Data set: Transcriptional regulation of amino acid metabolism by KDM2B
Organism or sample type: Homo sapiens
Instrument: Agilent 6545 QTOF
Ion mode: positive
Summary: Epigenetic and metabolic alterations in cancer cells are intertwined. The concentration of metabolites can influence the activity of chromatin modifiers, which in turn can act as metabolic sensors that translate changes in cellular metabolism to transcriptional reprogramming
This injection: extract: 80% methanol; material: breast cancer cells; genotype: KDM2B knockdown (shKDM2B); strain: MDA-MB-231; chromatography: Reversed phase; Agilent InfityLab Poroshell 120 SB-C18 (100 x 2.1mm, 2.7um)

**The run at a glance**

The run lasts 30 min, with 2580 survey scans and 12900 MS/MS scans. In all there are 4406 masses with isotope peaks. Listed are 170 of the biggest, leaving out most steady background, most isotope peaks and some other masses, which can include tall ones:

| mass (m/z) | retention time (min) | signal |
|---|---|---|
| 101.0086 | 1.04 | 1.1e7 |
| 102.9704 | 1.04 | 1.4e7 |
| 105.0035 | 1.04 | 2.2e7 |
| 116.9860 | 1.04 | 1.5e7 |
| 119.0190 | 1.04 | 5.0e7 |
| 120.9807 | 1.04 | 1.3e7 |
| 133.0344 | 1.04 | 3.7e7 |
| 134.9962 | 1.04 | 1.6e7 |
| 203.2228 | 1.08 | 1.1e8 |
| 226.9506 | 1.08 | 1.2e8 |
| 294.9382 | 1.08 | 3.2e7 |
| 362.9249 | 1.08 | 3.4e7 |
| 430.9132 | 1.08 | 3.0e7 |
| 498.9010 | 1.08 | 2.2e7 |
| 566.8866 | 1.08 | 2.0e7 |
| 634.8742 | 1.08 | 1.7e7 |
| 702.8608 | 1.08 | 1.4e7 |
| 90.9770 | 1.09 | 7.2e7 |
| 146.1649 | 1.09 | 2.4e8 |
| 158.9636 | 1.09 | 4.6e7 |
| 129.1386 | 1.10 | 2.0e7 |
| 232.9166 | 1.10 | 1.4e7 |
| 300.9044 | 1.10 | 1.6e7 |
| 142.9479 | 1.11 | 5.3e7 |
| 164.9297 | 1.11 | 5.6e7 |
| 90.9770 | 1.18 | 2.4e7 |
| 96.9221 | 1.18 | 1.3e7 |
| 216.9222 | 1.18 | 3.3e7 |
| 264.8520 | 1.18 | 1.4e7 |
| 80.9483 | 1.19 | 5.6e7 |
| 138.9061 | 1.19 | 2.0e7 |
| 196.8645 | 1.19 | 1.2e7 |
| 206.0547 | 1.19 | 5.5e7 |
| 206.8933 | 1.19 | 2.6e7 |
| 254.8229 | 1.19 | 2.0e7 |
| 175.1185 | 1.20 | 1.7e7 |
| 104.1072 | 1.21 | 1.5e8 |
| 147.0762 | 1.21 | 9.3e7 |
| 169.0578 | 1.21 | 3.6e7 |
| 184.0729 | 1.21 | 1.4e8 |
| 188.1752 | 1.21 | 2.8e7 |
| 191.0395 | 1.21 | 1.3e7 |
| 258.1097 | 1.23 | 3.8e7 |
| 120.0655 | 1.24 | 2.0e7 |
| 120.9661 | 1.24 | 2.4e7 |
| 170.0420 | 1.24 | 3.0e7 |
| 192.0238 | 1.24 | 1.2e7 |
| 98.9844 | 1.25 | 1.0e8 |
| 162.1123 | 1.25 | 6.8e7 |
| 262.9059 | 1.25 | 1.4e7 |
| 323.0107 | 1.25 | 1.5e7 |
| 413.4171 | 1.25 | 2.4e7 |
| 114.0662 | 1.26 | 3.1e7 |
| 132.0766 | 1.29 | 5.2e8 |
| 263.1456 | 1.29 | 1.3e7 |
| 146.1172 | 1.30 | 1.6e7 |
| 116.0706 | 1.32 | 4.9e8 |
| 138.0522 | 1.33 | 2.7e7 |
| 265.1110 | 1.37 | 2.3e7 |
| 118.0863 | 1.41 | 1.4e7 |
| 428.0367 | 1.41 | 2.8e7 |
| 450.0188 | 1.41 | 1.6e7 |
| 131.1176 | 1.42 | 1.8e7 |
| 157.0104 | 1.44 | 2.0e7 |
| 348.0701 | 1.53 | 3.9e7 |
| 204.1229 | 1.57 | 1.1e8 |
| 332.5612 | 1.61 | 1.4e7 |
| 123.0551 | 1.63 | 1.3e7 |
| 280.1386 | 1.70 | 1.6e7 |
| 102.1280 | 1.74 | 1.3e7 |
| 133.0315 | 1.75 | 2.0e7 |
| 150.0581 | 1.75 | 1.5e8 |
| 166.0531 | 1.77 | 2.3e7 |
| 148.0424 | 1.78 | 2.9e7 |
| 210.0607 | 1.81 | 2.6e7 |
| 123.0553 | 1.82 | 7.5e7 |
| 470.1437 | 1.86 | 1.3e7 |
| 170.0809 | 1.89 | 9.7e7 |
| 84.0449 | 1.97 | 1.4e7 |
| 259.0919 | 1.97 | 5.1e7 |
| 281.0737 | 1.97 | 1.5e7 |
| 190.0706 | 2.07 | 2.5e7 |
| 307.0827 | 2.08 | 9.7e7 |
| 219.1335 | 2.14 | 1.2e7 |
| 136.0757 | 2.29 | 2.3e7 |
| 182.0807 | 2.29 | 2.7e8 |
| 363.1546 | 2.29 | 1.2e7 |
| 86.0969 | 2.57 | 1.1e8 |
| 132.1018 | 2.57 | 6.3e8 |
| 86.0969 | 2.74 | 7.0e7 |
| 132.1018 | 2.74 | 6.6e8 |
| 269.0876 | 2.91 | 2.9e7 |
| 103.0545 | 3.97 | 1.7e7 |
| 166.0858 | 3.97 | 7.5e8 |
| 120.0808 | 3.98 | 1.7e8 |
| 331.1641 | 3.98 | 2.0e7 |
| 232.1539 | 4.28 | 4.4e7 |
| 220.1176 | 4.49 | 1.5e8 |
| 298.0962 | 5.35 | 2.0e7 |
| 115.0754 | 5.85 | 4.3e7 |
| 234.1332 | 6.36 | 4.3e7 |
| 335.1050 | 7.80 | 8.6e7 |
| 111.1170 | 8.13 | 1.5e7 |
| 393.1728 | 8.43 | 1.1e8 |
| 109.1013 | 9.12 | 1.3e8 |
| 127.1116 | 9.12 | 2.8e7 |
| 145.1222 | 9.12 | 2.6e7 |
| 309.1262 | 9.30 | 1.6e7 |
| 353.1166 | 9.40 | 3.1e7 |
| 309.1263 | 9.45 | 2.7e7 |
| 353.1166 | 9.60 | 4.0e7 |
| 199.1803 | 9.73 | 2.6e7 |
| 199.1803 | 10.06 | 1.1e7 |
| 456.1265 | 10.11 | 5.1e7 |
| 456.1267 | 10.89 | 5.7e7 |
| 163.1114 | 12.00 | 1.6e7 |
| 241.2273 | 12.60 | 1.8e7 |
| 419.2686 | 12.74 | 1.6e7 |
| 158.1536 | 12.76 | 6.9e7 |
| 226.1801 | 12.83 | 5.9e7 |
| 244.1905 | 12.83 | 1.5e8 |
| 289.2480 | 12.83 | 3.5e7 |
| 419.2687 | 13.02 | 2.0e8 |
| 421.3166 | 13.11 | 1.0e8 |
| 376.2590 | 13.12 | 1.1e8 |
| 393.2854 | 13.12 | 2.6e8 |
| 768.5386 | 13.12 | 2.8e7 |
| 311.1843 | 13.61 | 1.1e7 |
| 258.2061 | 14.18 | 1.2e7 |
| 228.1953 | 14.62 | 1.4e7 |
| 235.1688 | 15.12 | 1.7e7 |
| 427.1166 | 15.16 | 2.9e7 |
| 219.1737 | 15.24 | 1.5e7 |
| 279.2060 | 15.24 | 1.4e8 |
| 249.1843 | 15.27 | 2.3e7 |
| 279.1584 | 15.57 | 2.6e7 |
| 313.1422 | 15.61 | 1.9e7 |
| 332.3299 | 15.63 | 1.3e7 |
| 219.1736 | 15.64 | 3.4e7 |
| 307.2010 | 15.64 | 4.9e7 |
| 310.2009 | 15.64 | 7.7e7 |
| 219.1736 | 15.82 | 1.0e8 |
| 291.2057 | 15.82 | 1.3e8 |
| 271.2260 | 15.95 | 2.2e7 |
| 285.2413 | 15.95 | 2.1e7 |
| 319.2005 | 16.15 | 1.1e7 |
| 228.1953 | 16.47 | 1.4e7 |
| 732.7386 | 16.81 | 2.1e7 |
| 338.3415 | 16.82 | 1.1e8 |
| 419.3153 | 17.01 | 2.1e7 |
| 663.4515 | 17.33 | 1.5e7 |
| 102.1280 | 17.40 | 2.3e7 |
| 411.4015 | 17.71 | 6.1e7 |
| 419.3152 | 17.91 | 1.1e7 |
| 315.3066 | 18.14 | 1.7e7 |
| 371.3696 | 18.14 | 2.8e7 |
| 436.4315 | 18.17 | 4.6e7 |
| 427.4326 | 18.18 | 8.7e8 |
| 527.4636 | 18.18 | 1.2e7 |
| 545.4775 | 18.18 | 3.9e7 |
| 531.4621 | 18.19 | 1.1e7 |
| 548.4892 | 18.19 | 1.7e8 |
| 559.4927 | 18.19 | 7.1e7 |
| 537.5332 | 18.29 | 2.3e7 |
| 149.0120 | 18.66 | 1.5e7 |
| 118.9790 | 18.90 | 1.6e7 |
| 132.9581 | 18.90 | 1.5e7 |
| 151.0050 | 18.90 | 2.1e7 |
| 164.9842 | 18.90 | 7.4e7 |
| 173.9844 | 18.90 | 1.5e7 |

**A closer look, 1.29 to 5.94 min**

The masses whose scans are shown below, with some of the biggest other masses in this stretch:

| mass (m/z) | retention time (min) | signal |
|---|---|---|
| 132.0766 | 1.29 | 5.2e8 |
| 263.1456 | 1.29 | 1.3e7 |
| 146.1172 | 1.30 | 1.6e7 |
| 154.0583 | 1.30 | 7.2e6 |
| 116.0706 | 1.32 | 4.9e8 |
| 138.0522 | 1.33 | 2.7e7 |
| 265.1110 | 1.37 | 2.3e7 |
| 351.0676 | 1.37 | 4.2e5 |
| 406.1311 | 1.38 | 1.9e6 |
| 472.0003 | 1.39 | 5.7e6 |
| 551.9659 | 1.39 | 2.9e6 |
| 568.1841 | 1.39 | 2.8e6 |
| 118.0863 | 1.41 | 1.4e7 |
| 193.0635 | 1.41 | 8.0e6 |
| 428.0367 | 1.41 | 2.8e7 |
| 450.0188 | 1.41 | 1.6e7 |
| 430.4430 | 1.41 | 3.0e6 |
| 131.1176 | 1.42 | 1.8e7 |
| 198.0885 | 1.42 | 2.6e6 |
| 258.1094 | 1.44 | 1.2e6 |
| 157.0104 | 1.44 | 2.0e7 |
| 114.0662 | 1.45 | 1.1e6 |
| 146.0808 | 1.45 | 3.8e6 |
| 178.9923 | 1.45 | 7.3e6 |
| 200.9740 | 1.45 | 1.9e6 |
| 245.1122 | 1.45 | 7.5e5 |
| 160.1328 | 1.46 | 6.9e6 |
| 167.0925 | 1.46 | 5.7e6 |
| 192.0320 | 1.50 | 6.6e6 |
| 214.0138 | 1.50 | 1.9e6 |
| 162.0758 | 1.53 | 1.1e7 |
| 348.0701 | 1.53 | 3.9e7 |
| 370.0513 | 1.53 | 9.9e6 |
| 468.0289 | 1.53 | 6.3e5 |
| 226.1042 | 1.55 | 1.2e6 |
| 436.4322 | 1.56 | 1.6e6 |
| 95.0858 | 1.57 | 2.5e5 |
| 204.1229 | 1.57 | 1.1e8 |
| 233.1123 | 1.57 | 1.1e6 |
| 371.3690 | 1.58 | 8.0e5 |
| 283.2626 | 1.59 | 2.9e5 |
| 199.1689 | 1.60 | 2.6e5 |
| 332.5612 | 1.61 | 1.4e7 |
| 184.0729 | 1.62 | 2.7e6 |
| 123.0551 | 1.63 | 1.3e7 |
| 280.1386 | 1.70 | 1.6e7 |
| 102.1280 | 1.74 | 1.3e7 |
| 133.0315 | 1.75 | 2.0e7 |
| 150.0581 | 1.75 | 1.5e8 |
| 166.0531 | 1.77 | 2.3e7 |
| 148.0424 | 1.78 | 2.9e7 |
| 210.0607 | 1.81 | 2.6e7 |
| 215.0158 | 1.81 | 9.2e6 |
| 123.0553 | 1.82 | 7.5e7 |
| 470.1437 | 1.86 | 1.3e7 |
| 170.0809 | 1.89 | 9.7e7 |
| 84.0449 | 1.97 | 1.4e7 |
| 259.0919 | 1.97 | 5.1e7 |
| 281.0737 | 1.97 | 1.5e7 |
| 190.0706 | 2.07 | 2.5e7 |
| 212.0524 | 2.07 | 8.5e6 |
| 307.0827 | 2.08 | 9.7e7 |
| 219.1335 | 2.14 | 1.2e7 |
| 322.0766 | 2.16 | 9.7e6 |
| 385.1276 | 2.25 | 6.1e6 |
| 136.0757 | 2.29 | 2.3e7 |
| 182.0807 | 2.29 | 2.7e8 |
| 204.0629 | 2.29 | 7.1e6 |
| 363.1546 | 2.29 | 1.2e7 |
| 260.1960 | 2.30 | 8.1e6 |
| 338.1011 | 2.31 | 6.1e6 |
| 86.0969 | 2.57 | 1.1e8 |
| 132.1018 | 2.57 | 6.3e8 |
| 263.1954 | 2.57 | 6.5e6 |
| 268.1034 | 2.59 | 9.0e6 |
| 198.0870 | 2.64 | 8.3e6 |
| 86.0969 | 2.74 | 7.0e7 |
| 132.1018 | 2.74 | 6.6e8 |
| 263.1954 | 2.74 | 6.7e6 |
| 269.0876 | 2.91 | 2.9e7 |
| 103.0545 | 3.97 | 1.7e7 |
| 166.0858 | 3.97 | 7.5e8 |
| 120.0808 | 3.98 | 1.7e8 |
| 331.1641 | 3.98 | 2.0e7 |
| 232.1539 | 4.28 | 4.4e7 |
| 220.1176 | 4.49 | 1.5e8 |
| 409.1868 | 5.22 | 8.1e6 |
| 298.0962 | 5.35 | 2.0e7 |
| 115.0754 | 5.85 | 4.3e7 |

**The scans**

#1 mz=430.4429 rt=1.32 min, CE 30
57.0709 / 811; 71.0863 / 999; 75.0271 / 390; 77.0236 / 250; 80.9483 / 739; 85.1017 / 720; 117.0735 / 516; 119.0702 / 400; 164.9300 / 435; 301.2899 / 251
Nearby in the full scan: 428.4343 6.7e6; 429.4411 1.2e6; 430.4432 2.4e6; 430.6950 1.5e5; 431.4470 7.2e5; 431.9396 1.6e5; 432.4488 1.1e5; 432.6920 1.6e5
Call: Small ions: 119.0702 C5H11O3+, 85.1017 C6H13+, 77.0236 C2H5O3+, 71.0863 C5H11+.

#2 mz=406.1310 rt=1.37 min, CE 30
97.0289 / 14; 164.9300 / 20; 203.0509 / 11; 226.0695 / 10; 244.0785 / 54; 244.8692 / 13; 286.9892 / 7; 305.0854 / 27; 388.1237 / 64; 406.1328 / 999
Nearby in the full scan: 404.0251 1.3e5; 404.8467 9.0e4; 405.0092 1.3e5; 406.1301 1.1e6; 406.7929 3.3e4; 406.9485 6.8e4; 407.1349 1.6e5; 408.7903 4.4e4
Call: C14H25NNaO11+; most likely C14H25NO11 as [M+Na]+. No structure assigned. Confidence 0.99.
Chance of each structure for C14H25NO11 [M+Na]+:
  beta-Galp-(1->6)-GlcNAcp, CC(=O)NC1C(O)OC(COC2OC(CO)C(O)C(O)C2O)C(O)C1O (0.08)
  Gal.beta.1-4GlcNAc, CC(=O)NC1C(O)OC(CO)C(OC2OC(CO)C(O)C(O)C2O)C1O (0.07)
  CC(=O)NC1C(O)OC(COC2OC(C(O)CO)C(O)C2O)C(O)C1O (0.03)
  something else (0.82)
Peak assignments:
  406.1328 precursor
  388.1237 C14H23NNaO10+ (H2O lost)
  305.0854 C10H18NaO9+ (C4H7NO2 lost)
  226.0695 C8H13NNaO5+ (C6H12O6 lost)
  97.0289 C5H5O2+

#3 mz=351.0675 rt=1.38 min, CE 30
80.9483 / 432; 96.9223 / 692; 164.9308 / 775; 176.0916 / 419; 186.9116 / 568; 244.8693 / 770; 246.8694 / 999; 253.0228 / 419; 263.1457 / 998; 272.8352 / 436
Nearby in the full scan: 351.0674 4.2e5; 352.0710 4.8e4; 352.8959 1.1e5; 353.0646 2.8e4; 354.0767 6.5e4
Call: Ion formula C11H20KO10+; adduct and structure open. This ion alone may not settle the call. Some main peaks are unassigned, so the spectrum may be mixed.

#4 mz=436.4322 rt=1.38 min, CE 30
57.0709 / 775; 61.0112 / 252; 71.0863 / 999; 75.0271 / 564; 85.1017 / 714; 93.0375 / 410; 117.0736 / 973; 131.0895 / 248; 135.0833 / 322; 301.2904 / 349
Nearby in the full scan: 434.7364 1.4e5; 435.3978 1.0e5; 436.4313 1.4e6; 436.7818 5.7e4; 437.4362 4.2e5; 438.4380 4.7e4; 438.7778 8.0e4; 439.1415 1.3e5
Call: Small ions: 85.1017 C6H13+, 71.0863 C5H11+.

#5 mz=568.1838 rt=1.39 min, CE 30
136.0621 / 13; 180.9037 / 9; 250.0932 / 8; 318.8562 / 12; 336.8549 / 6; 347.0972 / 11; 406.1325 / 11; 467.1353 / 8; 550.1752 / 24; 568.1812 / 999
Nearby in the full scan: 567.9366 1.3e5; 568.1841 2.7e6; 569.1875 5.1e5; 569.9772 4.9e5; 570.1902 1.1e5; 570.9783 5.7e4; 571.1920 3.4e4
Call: Precursor loses H2O to 550.1752, C6H10O5 to 406.1325. Small ions: 136.0621 C5H6N5+. Commonly read as 136.0621 (protonated adenine), though other structures fit.

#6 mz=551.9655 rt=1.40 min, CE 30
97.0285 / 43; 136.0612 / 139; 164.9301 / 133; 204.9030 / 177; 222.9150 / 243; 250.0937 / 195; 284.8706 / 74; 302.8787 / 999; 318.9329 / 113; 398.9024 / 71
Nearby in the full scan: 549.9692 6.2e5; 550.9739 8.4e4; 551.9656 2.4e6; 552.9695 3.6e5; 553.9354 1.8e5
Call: Reads as inorganic or metal-containing ion. Confidence 0.80.

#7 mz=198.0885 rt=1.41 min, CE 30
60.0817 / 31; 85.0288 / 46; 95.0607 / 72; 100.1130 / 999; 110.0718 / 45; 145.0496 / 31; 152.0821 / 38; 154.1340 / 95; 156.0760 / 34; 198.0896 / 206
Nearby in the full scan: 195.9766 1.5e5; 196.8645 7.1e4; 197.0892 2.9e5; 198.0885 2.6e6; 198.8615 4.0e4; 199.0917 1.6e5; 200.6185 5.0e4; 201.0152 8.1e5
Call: Best ion formula, uncertain: C6H17NO4P+. Confidence 0.66.
Peak assignments:
  198.0896 precursor
  100.1130 C6H14N+ (H3PO4 lost)

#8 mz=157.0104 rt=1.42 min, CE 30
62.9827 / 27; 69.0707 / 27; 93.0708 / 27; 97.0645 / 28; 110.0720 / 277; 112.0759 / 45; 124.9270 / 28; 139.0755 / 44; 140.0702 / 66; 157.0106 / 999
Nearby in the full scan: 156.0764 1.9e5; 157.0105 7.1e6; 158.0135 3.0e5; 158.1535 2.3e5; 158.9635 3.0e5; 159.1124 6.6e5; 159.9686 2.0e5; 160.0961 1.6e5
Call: No annotation.

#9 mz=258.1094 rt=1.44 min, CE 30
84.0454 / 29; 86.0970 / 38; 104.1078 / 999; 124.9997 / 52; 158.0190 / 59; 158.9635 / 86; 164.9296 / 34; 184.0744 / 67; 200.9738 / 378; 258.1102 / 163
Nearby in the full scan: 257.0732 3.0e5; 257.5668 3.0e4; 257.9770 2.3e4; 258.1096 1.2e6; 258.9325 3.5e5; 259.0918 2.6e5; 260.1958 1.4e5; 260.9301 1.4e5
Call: Ion formula C8H21NO6P+; adduct and structure open. Confidence 1.00. Class: Glycerophospholipids.
Peak assignments:
  258.1102 precursor
  184.0744 C5H15NO4P+ (C3H6O2 lost)
  124.9997 C2H6O4P+ (C6H15NO2 lost)
  104.1078 C5H14NO+ (C3H7O5P lost)

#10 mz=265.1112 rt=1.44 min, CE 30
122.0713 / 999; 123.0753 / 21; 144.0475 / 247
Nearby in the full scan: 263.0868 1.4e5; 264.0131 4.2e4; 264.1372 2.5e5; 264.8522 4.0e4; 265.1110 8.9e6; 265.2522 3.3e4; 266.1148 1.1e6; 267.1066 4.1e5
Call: Ion formula C12H17N4OS+; adduct and structure open. Confidence 1.00.
Peak assignments:
  144.0475 C6H10NOS+ (C6H7N3 lost)
  122.0713 C6H8N3+ (C6H9NOS lost)

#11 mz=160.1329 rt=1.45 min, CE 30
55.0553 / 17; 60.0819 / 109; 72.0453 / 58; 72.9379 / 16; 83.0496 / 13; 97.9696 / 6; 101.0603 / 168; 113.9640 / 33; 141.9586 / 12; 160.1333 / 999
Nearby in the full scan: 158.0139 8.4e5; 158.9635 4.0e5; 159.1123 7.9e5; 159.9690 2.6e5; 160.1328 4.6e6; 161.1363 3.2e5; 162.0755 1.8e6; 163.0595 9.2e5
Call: Ion formula C8H18NO2+; adduct and structure open. A better scan would help confirm this. Confidence 0.98.
Peak assignments:
  160.1333 precursor
  101.0603 C5H9O2+ (C3H9N lost)
  83.0496 C5H7O+
  72.0453 C3H6NO+ (C5H12O lost)
  60.0819 C3H10N+ (C5H8O2 lost)
  55.0553 C4H7+ (C4H11NO2 lost)

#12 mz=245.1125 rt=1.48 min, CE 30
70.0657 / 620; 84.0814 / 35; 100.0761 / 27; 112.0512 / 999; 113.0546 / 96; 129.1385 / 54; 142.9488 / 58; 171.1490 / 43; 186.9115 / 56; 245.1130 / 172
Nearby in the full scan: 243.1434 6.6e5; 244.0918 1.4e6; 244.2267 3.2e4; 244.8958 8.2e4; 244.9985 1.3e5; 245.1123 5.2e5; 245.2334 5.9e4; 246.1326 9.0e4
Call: Ion formula C10H17N2O5+; adduct and structure open.

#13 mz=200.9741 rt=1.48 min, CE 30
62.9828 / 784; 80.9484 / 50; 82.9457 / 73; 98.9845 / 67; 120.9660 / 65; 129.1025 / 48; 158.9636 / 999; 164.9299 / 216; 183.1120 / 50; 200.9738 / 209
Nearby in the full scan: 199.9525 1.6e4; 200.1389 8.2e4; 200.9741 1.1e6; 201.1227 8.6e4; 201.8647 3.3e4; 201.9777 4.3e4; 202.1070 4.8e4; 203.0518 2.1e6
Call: Reads as inorganic or metal-containing ion. Confidence 0.80.

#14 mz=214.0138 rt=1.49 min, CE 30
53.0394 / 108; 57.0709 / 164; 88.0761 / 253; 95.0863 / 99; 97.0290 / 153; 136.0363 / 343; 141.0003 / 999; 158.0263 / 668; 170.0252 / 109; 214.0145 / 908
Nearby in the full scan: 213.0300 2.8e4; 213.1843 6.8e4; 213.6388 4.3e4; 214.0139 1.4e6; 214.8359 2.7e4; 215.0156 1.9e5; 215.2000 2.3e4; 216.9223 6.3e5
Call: C6H9NNaO4S+; most likely C6H9NO4S as [M+Na]+. No structure assigned. This ion alone may not settle the call. Confidence 0.89.
Peak assignments:
  214.0145 precursor
  170.0252 C5H9NNaO2S+ (CO2 lost)
  141.0003 C6H5O2S+
  97.0290 C5H5O2+ (CH4NNaO2S lost)
  57.0709 C4H9+ (C2NNaO4S lost)
  53.0394 C4H5+ (C2H4NNaO4S lost)

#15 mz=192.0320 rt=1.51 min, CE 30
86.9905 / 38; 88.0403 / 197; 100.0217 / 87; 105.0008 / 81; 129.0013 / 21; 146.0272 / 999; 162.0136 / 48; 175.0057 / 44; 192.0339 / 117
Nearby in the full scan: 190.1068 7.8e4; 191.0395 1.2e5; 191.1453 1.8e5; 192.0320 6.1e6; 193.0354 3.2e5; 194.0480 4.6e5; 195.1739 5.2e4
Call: Comes out with scan 14, and the two masses fit one molecule, C6H9NO4S, as [M+Na]+ there and [M+H]+ here. [M+H]+ of C6H9NO4S; best candidate, uncertain: 2-methyl-1,3-thiazolidine-2,4-dicarboxylic acid, CC1(C(=O)O)NC(C(=O)O)CS1. Confidence 0.50.
Chance of each structure for C6H9NO4S [M+H]+:
  2-methyl-1,3-thiazolidine-2,4-dicarboxylic acid, CC1(C(=O)O)NC(C(=O)O)CS1 (0.50)
  2-(carboxymethyl)-1,3-thiazolidine-4-carboxylic acid, O=C(O)CC1NC(C(=O)O)CS1 (0.08)
  2-methyl-1,3-thiazolidine-2,5-dicarboxylic acid, CC1(C(=O)O)NCC(C(=O)O)S1 (0.05)
  thiomorpholine-3,5-dicarboxylic acid, O=C(O)C1CSCC(C(=O)O)N1 (0.04)
  something else (0.33)
Peak assignments:
  192.0339 precursor
  175.0057 C6H7O4S+ (NH3 lost)
  146.0272 C5H8NO2S+ (CH2O2 lost)
  105.0008 C3H5O2S+ (C3H5NO2 lost)
  100.0217 C4H6NS+ (C2H4O4 lost)
  88.0403 C3H6NO2+ (C3H4O2S lost)

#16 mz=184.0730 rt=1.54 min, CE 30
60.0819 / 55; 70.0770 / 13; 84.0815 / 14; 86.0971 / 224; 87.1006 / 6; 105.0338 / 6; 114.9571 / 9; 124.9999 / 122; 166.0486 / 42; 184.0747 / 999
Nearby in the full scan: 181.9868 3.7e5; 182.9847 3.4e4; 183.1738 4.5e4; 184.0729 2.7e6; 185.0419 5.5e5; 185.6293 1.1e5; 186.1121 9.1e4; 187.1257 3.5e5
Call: Best structure, with high confidence: Phosphocholine, C[N+](C)(C)CCOP(=O)([O-])O (C5H15NO4P, [M]+). Confidence 0.93.
Chance of each structure for C5H14NO4P [M]+:
  Phosphocholine, C[N+](C)(C)CCOP(=O)([O-])O (0.93)
  something else (0.07)
Peak assignments:
  184.0747 precursor
  124.9999 C2H6O4P+ (C3H9N lost)
  86.0971 C5H12N+ (H3PO4 lost)
  84.0815 C5H10N+
  60.0819 C3H10N+ protonated trimethylamine

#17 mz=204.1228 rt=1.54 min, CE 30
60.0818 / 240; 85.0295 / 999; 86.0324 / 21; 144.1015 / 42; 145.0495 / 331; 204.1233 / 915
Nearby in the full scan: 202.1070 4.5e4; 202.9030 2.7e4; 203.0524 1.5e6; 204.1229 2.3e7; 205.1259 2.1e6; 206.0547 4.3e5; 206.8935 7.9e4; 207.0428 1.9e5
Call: [M]+ of C9H18NO4; a weak lead is Acetylcarnitine, CC(=O)OC(CC(=O)O)C[N+](C)(C)C or something close to it. A better scan would help confirm this. Confidence 0.65.
Peak assignments:
  204.1233 precursor
  145.0495 C6H9O4+ (C3H9N lost)
  144.1015 C7H14NO2+ (C2H4O2 lost)
  85.0295 C4H5O2+ (C5H13NO2 lost)
  60.0818 C3H10N+ (C6H8O4 lost)

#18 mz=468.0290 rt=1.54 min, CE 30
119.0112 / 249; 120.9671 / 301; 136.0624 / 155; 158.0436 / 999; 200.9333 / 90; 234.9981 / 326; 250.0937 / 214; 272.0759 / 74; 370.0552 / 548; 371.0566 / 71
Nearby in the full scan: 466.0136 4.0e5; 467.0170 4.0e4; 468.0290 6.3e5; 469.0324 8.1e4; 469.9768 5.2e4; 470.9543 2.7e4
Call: Precursor loses H3PO4 to 370.0552. Small ions: 136.0624 C5H6N5+. Commonly read as 136.0624 (protonated adenine), though other structures fit.

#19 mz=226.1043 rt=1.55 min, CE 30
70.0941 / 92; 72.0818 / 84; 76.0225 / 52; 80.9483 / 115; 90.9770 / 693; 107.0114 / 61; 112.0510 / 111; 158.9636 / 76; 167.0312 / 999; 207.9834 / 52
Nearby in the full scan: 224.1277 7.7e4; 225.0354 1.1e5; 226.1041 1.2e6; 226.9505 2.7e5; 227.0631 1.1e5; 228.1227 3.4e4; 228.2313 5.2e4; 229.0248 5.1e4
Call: Likely Acetylcarnitine, CC(=O)OC(CC(=O)O)C[N+](C)(C)C (C9H17NO4, [M+Na]+). Confidence 0.79.
Chance of each structure for C9H18NO4 [M+Na]+:
  Acetylcarnitine, CC(=O)OC(CC(=O)O)C[N+](C)(C)C (0.79)
  something else (0.21)
Peak assignments:
  167.0312 C6H8NaO4+ (C3H9N lost)
  107.0114 C4H4NaO2+ (C5H13NO2 lost)
  72.0818 C4H10N+ (C5H7NaO4 lost)

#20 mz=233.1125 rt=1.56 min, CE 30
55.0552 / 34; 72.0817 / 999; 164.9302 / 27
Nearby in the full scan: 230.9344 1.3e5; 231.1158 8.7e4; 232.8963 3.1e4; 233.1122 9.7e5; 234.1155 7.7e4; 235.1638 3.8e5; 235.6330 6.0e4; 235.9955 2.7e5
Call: [M+H]+ of C9H16N2O5; probably H-val-asp-oh, CC(C)C(N)C(=O)NC(CC(=O)O)C(=O)O or a near isomer. Confidence 0.72. Class: Carboxylic acids and derivatives.
Peak assignments:
  72.0817 C4H10N+ (C5H7NO5 lost)

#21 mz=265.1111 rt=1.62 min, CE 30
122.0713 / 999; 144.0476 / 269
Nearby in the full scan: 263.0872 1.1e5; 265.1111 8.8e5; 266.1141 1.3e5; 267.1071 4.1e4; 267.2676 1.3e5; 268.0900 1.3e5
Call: Ion formula C12H17N4OS+; adduct and structure open. Confidence 1.00.
Peak assignments:
  144.0476 C6H10NOS+ (C6H7N3 lost)
  122.0713 C6H8N3+ (C6H9NOS lost)

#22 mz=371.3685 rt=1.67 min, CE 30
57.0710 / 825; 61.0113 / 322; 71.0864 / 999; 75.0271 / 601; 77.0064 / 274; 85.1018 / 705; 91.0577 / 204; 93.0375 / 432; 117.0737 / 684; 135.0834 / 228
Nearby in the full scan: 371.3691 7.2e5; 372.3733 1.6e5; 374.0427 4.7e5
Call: Small ions: 85.1018 C6H13+, 71.0864 C5H11+.

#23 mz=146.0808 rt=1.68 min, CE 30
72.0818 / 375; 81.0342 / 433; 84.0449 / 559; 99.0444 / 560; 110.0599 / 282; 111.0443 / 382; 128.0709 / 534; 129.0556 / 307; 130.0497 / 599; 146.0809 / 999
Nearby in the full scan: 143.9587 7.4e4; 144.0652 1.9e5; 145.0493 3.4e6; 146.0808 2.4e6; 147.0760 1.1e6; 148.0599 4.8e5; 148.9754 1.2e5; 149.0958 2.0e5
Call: Ion formula C6H12NO3+; adduct and structure open. Confidence 0.95.
Peak assignments:
  146.0809 precursor
  130.0497 C5H8NO3+ (CH4 lost)
  129.0556 C6H9O3+ (NH3 lost)
  128.0709 C6H10NO2+ (H2O lost)
  111.0443 C6H7O2+ (H2O + NH3 lost)
  110.0599 C6H8NO+ (2 H2O lost)
  99.0444 C5H7O2+ (CH5NO lost)
  84.0449 C4H6NO+ (C2H6O2 lost)
  81.0342 C5H5O+
  72.0818 C4H10N+ (C2H2O3 lost)

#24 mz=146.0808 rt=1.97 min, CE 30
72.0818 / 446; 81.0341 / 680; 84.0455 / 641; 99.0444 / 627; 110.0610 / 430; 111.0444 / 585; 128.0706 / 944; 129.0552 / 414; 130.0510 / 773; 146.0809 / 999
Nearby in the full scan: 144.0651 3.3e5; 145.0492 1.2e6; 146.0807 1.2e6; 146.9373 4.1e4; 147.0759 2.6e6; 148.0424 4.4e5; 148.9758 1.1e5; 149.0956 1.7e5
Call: Ion formula C6H12NO3+; adduct and structure open. Confidence 0.95.
Peak assignments:
  146.0809 precursor
  130.0510 C5H8NO3+ (CH4 lost)
  129.0552 C6H9O3+ (NH3 lost)
  128.0706 C6H10NO2+ (H2O lost)
  111.0444 C6H7O2+ (H2O + NH3 lost)
  110.0610 C6H8NO+ (2 H2O lost)
  99.0444 C5H7O2+ (CH5NO lost)
  84.0455 C4H6NO+ (C2H6O2 lost)
  81.0341 C5H5O+
  72.0818 C4H10N+ (C2H2O3 lost)

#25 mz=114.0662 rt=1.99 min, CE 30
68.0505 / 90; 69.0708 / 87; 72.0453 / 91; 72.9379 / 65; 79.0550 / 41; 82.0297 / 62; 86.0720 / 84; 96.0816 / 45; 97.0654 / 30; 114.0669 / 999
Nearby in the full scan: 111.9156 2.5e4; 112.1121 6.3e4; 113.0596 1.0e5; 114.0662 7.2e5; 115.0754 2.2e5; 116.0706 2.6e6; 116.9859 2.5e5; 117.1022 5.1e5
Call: C4H8N3O+; most likely C4H7N3O as [M+H]+. No structure assigned.

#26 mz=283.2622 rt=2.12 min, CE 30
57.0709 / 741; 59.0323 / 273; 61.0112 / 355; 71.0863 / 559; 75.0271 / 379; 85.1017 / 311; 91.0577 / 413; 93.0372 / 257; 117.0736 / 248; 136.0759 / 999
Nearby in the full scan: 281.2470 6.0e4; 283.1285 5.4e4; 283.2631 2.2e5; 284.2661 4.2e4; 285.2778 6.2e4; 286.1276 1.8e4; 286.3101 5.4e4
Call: Ion formula C18H35O2+; adduct and structure open. Some main peaks are unassigned, so the spectrum may be mixed.

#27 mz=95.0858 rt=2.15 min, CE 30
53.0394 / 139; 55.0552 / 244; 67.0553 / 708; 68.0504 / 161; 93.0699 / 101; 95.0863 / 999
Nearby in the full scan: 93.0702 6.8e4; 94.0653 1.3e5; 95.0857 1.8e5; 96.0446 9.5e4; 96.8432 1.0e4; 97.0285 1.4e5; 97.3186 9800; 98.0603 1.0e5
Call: Precursor loses C2H4 to 67.0553, C3H6 to 53.0394. Small ions: 93.0699 C7H9+.

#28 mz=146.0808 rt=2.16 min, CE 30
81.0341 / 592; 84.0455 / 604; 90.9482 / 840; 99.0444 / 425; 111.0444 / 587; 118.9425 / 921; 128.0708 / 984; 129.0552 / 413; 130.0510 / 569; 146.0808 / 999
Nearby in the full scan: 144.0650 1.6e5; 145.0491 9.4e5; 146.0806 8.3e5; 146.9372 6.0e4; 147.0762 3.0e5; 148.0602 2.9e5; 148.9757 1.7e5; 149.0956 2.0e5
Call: Ion formula C6H12NO3+; adduct and structure open. Confidence 0.99.
Chance of each structure for C6H11NO3 [M+H]+:
  2-(aminomethyl)-3,4-dihydro-2H-pyran-3,4-diol, NCC1OC=CC(O)C1O (0.11)
  6-amino-4-hydroxyhex-2-enoic acid, NCCC(O)C=CC(=O)O (0.06)
  adipamic acid, NC(=O)CCCCC(=O)O (0.06)
  4-amino-5-hydroxyhex-2-enoic acid, CC(O)C(N)C=CC(=O)O (0.05)
  something else (0.72)
Peak assignments:
  146.0808 precursor
  130.0510 C5H8NO3+ (CH4 lost)
  129.0552 C6H9O3+ (NH3 lost)
  128.0708 C6H10NO2+ (H2O lost)
  111.0444 C6H7O2+ (H2O + NH3 lost)
  99.0444 C5H7O2+ (CH5NO lost)
  84.0455 C4H6NO+ (C2H6O2 lost)
  81.0341 C5H5O+

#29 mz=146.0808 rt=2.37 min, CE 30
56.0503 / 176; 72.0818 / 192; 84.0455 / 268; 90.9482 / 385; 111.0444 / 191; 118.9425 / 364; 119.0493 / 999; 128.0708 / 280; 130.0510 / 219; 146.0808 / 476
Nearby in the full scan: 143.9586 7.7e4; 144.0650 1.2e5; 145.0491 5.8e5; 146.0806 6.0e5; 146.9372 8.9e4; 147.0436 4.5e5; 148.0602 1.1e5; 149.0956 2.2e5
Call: C6H12NO3+; most likely C6H11NO3 as [M+H]+. No structure assigned.

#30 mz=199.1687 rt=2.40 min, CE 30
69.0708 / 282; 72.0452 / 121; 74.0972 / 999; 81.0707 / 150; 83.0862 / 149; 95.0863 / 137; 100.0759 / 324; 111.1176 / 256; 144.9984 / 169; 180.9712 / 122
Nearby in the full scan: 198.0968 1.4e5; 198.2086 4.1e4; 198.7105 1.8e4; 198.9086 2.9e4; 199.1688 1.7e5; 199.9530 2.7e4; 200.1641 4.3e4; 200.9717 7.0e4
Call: C12H23O2+; most likely C12H22O2 as [M+H]+. No structure assigned.

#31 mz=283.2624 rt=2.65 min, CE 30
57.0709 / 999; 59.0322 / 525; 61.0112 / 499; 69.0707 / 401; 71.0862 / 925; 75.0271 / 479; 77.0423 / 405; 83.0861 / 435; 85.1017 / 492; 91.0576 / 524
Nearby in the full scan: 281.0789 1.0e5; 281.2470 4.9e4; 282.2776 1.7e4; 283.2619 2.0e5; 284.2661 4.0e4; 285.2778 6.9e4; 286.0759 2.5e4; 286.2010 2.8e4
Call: Small ions: 85.1017 C6H13+, 83.0861 C6H11+, 71.0862 C5H11+, 69.0707 C5H9+.

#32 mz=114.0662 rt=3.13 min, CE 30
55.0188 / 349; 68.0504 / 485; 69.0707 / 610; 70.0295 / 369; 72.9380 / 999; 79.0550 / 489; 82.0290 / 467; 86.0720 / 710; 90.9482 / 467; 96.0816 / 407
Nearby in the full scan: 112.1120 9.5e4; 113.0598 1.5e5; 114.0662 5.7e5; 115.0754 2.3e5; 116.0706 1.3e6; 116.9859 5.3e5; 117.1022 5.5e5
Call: Best ion formula, uncertain: C4H8N3O+.

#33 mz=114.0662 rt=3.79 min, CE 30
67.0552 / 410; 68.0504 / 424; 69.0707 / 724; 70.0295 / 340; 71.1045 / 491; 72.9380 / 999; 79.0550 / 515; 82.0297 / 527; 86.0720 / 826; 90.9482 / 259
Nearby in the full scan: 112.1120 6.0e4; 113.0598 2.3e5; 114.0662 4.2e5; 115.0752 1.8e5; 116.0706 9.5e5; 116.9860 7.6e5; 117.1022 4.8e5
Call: Best ion formula, uncertain: C4H8N3O+.

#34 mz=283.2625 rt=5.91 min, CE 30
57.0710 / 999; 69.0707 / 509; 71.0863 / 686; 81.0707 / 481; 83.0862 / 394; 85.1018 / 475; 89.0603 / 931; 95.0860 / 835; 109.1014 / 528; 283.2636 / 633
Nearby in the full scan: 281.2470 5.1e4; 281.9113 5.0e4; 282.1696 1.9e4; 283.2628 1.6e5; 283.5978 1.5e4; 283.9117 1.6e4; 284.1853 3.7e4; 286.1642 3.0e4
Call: Ion formula C18H35O2+; adduct and structure open. Confidence 1.00.
Peak assignments:
  283.2636 precursor
  109.1014 C8H13+ (C10H22O2 lost)
  95.0860 C7H11+ (C11H24O2 lost)
  85.1018 C6H13+ (C12H22O2 lost)
  83.0862 C6H11+
  81.0707 C6H9+
  71.0863 C5H11+
  69.0707 C5H9+
  57.0710 C4H9+

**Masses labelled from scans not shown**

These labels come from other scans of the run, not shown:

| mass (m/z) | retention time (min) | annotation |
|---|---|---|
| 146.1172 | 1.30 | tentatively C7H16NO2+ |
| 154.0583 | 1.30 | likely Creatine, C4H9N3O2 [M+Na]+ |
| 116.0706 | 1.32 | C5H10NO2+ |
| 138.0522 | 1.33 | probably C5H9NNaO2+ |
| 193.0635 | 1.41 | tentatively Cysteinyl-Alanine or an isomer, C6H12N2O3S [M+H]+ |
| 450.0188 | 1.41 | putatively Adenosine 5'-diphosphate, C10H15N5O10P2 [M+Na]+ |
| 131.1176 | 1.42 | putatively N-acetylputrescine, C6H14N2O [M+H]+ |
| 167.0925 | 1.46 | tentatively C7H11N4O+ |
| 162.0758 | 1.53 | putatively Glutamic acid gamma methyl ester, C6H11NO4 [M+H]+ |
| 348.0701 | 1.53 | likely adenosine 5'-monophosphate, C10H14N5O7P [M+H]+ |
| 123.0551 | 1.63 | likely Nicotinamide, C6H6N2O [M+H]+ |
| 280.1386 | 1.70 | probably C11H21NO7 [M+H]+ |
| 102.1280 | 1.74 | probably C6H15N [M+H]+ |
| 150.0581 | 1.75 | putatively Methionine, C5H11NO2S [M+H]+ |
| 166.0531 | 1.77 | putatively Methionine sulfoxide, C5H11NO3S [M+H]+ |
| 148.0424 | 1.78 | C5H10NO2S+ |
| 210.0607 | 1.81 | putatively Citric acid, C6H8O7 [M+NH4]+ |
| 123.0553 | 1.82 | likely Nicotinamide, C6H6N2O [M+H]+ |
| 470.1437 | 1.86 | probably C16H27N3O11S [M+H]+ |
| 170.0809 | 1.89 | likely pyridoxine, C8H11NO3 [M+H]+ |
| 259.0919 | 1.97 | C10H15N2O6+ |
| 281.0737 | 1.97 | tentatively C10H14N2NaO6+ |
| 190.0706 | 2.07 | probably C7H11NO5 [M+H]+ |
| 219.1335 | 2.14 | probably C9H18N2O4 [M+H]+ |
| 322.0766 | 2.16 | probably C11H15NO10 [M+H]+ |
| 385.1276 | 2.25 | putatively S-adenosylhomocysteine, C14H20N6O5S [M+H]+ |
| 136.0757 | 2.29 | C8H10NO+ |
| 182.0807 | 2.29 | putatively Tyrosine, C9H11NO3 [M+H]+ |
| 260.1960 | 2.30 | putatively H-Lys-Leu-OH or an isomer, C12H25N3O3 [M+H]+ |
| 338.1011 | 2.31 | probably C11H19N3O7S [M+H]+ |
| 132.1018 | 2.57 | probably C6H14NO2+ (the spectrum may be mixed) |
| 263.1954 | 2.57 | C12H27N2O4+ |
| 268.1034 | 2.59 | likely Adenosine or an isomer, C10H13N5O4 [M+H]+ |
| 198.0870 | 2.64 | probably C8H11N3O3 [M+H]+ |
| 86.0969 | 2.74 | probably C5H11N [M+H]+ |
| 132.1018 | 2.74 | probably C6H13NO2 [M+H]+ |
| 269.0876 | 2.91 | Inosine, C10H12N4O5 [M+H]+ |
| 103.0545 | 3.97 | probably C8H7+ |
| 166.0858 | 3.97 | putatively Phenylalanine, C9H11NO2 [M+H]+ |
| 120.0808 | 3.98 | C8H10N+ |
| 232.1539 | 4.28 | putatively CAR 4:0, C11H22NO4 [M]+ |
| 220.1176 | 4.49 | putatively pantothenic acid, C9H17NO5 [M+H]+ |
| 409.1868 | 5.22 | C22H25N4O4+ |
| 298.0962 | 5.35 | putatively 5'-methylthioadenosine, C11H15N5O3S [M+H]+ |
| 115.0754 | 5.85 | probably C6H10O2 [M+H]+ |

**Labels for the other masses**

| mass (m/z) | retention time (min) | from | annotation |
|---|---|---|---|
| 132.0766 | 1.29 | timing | probably [M+H]+ of the molecule that gives 154.0583 (likely Creatine) |
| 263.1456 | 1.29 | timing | probably [2M+H]+ of the molecule that gives 154.0583 (likely Creatine) |
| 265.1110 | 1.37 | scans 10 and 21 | C12H17N4OS+ |
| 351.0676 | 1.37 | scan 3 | probably C11H20KO10+ (the spectrum may be mixed) |
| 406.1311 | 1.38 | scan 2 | probably C14H25NO11 [M+Na]+ |
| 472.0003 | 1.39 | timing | probably [M+2Na-H]+ of the molecule that gives 450.0188 (putatively Adenosine 5'-diphosphate) |
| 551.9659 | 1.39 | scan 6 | probably an inorganic or metal-containing ion |
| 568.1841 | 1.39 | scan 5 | unlabelled |
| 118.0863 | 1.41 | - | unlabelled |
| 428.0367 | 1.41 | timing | probably [M+H]+ of the molecule that gives 450.0188 (putatively Adenosine 5'-diphosphate) |
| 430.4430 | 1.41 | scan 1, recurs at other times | unlabelled (perhaps background, or a peak's tail) |
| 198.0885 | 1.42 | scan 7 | tentatively C6H17NO4P+ |
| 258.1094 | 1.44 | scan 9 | C8H21NO6P+ |
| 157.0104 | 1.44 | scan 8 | unlabelled |
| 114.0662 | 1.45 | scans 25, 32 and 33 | probably C4H7N3O [M+H]+ |
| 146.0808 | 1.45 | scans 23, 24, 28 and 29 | probably C6H11NO3 [M+H]+ |
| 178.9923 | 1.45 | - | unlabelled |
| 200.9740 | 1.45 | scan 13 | probably an inorganic or metal-containing ion |
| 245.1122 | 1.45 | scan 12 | probably C10H17N2O5+ |
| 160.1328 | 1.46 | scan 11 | probably C8H18NO2+ |
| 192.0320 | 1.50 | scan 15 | tentatively 2-methyl-1,3-thiazolidine-2,4-dicarboxylic acid, C6H9NO4S [M+H]+ |
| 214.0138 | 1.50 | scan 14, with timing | probably [M+Na]+ of the molecule that gives 192.0320 (C6H9NO4S) |
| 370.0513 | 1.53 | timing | probably [M+Na]+ of the molecule that gives 348.0701 (likely adenosine 5'-monophosphate) |
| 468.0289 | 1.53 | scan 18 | unlabelled |
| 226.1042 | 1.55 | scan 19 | likely Acetylcarnitine, C9H17NO4 [M+Na]+ |
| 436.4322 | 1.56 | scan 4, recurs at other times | unlabelled (perhaps background, or a peak's tail) |
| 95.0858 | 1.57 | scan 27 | unlabelled |
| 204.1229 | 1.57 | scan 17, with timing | tentatively Acetylcarnitine or an isomer, C9H18NO4 [M]+, though it may just be [M+H]+ of the molecule that gives 226.1042 (likely Acetylcarnitine) |
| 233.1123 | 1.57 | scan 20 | likely H-val-asp-oh or an isomer, C9H16N2O5 [M+H]+ |
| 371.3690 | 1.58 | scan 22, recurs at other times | unlabelled (perhaps background, or a peak's tail) |
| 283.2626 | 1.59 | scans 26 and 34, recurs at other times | probably C18H35O2+ (the spectrum may be mixed) (perhaps background, or a peak's tail) |
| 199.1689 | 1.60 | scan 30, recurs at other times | probably C12H22O2 [M+H]+ (perhaps background, or a peak's tail) |
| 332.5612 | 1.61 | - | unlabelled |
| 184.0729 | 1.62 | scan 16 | Phosphocholine, C5H15NO4P [M]+ |
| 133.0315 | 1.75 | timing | probably [M+H-NH3]+ of the molecule that gives 150.0581 (putatively Methionine) |
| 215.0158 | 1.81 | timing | probably [M+Na]+ of the molecule that gives 210.0607 (putatively Citric acid) |
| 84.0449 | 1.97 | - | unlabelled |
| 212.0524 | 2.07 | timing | probably [M+Na]+ of the molecule that gives 190.0706 (C7H11NO5) |
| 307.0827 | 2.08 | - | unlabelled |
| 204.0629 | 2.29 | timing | probably [M+Na]+ of the molecule that gives 182.0807 (putatively Tyrosine) |
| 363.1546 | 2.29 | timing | probably [2M+H]+ of the molecule that gives 182.0807 (putatively Tyrosine) |
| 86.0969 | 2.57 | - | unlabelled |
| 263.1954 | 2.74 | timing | probably [2M+H]+ of the molecule that gives 132.1018 (C6H13NO2) |
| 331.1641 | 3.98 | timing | probably [2M+H]+ of the molecule that gives 166.0858 (putatively Phenylalanine) |

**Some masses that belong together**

- At 1.30 min, 3 masses probably come from one molecule, likely Creatine (C4H9N3O2): 154.0583 [M+Na]+, 132.0766 [M+H]+ and 263.1456 [2M+H]+.
- At 1.41 min, 3 masses probably come from one molecule, putatively Adenosine 5'-diphosphate (C10H15N5O10P2): 450.0188 [M+Na]+, 428.0367 [M+H]+ and 472.0003 [M+2Na-H]+.
- At 1.50 min, 2 masses probably come from one molecule, tentatively 2-methyl-1,3-thiazolidine-2,4-dicarboxylic acid (C6H9NO4S): 192.0320 [M+H]+ and 214.0138 [M+Na]+.
- At 1.53 min, 2 masses probably come from one molecule, likely adenosine 5'-monophosphate (C10H14N5O7P): 348.0701 [M+H]+ and 370.0513 [M+Na]+.
- At 1.75 min, 2 masses probably come from one molecule, putatively Methionine (C5H11NO2S): 150.0581 [M+H]+ and 133.0315 [M+H-NH3]+.
- At 1.81 min, 2 masses probably come from one molecule, putatively Citric acid (C6H8O7): 210.0607 [M+NH4]+ and 215.0158 [M+Na]+.
- At 2.07 min, 2 masses probably come from one molecule, C7H11NO5: 190.0706 [M+H]+ and 212.0524 [M+Na]+.
- At 2.29 min, 3 masses probably come from one molecule, putatively Tyrosine (C9H11NO3): 182.0807 [M+H]+, 204.0629 [M+Na]+ and 363.1546 [2M+H]+.
- At 2.74 min, 2 masses probably come from one molecule, C6H13NO2: 132.1018 [M+H]+ and 263.1954 [2M+H]+.
- At 3.97 min, 2 masses probably come from one molecule, putatively Phenylalanine (C9H11NO2): 166.0858 [M+H]+ and 331.1641 [2M+H]+.